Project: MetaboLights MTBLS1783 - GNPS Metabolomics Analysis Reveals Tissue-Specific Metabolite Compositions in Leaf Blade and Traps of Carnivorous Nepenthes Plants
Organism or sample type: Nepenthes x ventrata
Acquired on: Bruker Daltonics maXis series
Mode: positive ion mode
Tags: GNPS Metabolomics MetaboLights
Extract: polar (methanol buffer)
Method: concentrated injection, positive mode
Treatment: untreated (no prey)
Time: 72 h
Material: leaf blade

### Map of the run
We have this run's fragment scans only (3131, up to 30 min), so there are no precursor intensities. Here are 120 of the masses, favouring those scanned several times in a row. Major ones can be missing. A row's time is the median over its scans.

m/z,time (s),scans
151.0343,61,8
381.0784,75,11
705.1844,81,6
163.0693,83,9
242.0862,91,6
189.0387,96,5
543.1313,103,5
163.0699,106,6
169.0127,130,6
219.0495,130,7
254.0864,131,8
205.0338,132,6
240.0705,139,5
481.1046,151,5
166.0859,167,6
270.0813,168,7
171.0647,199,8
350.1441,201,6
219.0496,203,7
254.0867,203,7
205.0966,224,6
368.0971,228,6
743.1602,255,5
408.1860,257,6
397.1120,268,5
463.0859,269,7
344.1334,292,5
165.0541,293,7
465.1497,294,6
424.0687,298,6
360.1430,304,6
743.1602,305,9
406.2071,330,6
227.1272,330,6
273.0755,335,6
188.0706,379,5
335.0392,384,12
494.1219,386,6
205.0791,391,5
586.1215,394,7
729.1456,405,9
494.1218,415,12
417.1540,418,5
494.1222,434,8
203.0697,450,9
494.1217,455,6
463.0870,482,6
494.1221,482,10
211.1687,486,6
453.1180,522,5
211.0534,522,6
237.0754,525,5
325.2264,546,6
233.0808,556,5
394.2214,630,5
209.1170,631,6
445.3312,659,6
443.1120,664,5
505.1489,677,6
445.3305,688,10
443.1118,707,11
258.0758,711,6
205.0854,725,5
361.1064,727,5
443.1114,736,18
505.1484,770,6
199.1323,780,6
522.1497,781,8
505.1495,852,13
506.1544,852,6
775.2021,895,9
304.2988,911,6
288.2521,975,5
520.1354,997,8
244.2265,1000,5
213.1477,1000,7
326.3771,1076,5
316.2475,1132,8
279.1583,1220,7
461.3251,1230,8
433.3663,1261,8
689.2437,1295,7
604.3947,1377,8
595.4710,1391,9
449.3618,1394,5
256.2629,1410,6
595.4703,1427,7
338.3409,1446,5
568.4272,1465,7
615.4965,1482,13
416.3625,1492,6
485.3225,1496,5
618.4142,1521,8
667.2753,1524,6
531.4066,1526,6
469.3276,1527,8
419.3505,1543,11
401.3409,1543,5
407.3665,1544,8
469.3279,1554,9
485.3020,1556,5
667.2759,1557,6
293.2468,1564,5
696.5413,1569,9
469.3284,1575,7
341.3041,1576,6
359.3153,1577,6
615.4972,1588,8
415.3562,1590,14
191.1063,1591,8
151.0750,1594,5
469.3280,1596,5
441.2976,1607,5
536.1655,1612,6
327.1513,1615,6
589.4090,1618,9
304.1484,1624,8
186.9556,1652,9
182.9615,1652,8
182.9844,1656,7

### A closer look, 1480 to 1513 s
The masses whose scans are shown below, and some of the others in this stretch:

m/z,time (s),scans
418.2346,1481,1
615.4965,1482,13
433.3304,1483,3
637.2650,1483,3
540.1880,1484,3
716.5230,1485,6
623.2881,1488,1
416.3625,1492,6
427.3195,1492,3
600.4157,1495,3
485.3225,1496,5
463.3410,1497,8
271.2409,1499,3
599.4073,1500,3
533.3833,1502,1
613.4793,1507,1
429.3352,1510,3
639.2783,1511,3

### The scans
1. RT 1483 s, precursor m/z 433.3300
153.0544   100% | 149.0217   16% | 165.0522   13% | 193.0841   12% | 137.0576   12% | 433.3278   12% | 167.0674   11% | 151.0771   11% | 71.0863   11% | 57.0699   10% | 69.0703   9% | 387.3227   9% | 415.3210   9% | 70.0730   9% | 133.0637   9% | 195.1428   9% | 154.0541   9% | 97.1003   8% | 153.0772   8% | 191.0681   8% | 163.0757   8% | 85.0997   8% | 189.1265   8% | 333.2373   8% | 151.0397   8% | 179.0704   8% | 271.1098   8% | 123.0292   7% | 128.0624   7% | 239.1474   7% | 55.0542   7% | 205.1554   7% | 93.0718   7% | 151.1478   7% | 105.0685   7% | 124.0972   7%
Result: Assigned ions: 153.0544 C8H9O3+, 57.0699 C4H9+. The ion is C27H45O4+. Confidence 0.94.

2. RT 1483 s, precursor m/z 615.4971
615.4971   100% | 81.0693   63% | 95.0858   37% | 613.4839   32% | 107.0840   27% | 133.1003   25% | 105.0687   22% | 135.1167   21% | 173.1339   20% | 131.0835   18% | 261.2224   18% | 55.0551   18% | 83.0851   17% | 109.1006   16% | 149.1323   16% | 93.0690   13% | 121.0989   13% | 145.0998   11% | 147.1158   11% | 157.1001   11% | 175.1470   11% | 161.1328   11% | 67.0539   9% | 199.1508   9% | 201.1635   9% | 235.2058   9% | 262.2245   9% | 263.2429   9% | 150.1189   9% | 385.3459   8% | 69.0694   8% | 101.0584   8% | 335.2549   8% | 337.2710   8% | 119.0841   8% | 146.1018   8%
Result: Ion formula probably C39H67O5+. Confidence 0.84.

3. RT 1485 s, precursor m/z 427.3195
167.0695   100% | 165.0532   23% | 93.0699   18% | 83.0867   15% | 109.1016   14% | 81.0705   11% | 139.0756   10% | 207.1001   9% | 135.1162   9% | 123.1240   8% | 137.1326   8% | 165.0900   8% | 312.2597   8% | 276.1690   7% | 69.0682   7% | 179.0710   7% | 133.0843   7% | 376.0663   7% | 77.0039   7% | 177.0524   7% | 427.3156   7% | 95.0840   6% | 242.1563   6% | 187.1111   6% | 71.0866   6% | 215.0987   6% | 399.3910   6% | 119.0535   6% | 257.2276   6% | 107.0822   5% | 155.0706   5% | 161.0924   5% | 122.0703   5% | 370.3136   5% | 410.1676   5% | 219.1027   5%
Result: The ion is C28H43O3+. Confidence 0.97. Likely class: Prenol lipids.
Candidates for C28H42O3 [M+H]+, with the chance of each: CC(C)=CCCC(C)=CCCC(C)=CCCC1(C)CCc2c(C)c(C)c(O)c(O)c2O1 14% | CC(C)=CCCC(C)=CCCC(C)=CCCC1(C)CCc2c(C)c(OO)cc(C)c2O1 7% | CC(C)=CCCC(C)=CCCC(C)=CCCC1(C)CCc2cc(OO)c(C)c(C)c2O1 5% | something else 74%

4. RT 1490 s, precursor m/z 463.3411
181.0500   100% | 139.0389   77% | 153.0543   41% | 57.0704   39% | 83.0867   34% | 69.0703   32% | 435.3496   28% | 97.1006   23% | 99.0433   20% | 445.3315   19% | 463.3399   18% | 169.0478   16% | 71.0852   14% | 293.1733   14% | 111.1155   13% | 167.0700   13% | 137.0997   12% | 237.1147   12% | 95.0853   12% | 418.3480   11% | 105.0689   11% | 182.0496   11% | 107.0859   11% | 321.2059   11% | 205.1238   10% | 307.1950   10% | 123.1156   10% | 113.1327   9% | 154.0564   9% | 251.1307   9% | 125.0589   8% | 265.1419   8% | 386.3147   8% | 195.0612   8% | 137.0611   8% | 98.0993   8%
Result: Assigned product ions: 181.0500 C9H9O4+, 139.0389 C7H7O3+. The ion is C28H47O5+. Confidence 0.98.

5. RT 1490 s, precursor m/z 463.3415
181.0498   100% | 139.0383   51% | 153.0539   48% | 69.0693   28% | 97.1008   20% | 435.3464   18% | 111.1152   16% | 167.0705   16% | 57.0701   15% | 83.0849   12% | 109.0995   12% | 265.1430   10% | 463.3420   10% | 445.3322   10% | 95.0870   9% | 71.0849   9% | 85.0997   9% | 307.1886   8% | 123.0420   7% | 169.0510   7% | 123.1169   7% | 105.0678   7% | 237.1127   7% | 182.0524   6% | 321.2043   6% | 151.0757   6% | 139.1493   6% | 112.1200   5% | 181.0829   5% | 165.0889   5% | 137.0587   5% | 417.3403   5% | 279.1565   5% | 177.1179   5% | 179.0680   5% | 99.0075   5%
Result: The ion is C28H47O5+. Confidence 0.98.

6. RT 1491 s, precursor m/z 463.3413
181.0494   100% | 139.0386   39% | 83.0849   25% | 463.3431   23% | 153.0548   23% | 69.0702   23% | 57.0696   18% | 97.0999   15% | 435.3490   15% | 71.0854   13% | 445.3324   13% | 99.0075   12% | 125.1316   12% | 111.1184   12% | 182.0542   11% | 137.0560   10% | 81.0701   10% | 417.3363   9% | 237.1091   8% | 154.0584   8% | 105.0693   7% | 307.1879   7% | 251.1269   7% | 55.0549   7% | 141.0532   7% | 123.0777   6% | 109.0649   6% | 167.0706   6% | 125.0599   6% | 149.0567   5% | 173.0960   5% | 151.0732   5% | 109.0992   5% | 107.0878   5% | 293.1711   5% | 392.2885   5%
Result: Assigned ions: 181.0494 C9H9O4+, 153.0548 C8H9O3+, 139.0386 C7H7O3+, 83.0849 C6H11+, 69.0702 C5H9+, 57.0696 C4H9+. The ion is C28H47O5+. Confidence 0.98.

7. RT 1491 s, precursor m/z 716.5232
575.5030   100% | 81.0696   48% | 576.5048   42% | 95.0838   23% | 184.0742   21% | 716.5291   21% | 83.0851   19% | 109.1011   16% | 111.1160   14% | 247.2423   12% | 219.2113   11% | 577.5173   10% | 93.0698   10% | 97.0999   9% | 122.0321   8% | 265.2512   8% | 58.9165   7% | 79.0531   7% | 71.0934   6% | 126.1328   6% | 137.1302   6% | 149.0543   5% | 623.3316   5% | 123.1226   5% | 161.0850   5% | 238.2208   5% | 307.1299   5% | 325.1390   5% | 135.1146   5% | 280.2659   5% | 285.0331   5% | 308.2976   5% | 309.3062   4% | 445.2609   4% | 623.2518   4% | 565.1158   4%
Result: Fragments: 575.5030 C37H67O4+, 109.1011 C8H13+, 83.0851 C6H11+, 81.0696 C6H9+. The ion is C39H75NO8P+. Confidence 0.99. Likely class: Glycerophospholipids.

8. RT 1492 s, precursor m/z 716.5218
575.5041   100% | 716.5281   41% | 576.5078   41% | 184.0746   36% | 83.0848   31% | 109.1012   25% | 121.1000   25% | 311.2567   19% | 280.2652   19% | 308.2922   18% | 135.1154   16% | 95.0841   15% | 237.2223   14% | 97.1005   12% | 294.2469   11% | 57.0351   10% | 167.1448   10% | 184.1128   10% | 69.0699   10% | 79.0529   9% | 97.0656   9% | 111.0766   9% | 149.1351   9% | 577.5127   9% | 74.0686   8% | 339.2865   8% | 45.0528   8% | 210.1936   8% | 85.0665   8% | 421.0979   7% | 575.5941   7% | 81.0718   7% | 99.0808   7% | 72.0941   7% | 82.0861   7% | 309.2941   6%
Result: The ion is C39H75NO8P+. Confidence 1.00. Likely class: Glycerophospholipids.

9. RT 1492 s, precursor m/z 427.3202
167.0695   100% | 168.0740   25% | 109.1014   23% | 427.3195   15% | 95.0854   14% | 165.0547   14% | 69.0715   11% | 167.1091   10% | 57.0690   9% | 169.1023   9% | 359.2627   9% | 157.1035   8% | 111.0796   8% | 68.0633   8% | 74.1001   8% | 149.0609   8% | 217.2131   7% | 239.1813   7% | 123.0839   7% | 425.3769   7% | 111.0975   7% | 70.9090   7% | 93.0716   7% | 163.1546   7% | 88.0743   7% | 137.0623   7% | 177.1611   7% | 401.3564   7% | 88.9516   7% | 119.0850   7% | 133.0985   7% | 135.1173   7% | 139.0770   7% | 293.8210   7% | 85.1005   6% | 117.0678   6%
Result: Assigned ions: 167.0695 C9H11O3+, 165.0547 C9H9O3+, 109.1014 C8H13+, 95.0854 C7H11+. The ion is C28H43O3+. Confidence 0.94. Likely class: Prenol lipids.

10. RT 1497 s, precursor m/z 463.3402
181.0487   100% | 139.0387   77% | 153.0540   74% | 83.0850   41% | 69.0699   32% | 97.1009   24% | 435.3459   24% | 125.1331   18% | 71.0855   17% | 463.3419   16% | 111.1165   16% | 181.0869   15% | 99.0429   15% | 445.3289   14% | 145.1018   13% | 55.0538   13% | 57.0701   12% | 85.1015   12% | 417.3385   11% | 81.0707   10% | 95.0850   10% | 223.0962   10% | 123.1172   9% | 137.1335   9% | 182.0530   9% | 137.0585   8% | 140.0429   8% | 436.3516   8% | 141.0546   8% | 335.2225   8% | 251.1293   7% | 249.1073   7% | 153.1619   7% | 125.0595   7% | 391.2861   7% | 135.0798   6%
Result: The ion is C28H47O5+. Confidence 0.98.

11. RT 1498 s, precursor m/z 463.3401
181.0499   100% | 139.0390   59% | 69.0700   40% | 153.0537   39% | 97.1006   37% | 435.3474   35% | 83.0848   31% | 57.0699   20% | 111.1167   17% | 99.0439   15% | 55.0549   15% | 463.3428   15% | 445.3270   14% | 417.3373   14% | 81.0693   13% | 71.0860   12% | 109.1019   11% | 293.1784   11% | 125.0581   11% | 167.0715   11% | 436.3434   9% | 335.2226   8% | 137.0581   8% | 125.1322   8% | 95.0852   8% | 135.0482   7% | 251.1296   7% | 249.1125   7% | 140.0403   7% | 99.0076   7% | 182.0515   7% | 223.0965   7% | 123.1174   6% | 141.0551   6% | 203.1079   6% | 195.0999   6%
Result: The ion is C28H47O5+. Confidence 0.98.

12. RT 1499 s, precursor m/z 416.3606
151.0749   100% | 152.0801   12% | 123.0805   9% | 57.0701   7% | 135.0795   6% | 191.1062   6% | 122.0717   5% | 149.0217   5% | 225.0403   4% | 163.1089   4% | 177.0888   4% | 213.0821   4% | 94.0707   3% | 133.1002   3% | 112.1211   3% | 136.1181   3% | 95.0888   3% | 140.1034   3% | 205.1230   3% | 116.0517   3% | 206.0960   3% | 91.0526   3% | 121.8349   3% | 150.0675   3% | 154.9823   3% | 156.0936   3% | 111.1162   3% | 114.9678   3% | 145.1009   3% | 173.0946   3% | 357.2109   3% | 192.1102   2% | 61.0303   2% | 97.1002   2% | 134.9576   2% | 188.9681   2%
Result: Fragments with one fitting formula: 123.0805 C8H11O+, 57.0701 C4H9+.

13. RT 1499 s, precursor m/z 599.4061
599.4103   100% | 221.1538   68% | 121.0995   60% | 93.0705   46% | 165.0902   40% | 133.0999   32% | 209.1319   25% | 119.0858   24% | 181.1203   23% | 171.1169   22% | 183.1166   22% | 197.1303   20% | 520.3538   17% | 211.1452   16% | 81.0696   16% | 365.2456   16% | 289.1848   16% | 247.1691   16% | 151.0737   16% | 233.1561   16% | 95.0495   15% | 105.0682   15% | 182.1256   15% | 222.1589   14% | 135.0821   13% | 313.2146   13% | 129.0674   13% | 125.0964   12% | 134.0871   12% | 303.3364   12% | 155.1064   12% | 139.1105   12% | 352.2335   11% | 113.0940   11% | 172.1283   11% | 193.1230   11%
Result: Ion formula probably C40H55O4+. A better scan would help confirm this. Confidence 0.75.

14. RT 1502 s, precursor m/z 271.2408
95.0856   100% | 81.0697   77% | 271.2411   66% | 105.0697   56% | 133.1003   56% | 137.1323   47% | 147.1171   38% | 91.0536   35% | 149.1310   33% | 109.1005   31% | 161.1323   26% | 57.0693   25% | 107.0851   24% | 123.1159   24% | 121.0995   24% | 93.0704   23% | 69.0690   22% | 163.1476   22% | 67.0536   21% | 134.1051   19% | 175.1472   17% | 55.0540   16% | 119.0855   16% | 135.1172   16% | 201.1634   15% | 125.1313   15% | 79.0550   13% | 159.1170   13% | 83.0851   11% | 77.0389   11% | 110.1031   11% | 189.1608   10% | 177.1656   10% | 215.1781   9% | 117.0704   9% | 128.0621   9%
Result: The ion is C20H31+. Confidence 1.00.

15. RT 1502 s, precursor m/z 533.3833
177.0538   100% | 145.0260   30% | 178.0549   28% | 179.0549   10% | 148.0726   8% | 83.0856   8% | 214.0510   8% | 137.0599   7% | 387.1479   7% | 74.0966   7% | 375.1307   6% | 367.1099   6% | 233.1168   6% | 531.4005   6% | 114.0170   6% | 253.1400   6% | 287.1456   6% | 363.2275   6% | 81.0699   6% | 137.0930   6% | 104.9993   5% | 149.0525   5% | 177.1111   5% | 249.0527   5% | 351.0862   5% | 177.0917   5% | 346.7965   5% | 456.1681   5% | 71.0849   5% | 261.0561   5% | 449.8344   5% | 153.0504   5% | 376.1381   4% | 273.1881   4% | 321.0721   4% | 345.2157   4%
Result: Assigned ions: 179.0549 C6H11O6+, 177.0538 C10H9O3+. Ion formula probably C32H53O6+. Confidence 0.77.
Candidates for C32H52O6 [M+H]+, with the chance of each: COc1cc(C=CC(=O)OCCCCCCCCCCCCCCCCCCCCCC(=O)O)ccc1O 38% | something else 62%

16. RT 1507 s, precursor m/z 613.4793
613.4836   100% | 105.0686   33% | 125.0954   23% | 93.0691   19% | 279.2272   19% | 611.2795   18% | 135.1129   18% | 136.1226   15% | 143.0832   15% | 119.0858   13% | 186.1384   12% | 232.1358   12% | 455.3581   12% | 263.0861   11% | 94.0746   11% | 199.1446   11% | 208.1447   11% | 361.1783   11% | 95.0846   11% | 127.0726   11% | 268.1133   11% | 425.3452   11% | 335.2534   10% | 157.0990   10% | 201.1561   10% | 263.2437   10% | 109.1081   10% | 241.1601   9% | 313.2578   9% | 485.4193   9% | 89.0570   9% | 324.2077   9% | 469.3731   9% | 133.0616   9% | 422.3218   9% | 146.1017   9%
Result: The ion is C39H65O5+. A better scan would help confirm this.

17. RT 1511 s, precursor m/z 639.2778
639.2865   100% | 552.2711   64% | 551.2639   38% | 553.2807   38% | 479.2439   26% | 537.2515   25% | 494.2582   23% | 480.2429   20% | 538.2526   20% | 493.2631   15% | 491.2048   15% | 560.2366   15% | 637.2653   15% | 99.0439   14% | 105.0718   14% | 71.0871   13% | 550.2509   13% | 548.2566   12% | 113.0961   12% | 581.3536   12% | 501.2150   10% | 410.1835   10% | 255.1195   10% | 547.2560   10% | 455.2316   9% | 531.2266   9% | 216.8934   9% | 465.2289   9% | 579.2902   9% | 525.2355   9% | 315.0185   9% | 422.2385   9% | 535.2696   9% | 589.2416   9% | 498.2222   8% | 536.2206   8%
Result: Fragments with one fitting formula: 113.0961 C7H13O+, 99.0439 C5H7O2+.

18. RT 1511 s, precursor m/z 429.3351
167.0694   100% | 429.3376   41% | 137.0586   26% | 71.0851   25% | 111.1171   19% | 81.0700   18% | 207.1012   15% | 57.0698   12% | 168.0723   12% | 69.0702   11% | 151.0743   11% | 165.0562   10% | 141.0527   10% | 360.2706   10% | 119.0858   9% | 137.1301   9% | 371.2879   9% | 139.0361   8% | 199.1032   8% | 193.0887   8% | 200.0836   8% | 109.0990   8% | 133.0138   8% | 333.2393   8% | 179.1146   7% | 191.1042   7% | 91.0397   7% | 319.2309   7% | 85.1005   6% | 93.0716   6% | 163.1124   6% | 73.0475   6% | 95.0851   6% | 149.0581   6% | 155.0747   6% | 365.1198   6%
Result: The ion is C28H45O3+. Confidence 0.96.

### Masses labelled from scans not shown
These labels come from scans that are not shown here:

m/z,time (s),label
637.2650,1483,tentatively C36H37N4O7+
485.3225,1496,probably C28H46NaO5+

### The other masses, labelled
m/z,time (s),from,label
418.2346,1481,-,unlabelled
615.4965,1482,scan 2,tentatively C39H67O5+
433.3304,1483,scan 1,C27H45O4+
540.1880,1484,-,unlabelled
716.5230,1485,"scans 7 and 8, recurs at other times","C39H75NO8P+ (perhaps background, or a peak's tail)"
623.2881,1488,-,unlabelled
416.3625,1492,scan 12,unlabelled
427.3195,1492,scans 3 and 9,C28H43O3+
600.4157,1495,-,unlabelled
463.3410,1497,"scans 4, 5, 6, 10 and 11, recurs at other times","C28H47O5+ (perhaps background, or a peak's tail)"
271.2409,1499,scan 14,C20H31+
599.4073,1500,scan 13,tentatively C40H55O4+
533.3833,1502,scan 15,tentatively C32H53O6+
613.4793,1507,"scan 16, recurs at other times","probably C39H65O5+ (perhaps background, or a peak's tail)"
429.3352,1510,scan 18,C28H45O3+
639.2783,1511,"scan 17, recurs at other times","unlabelled (perhaps background, or a peak's tail)"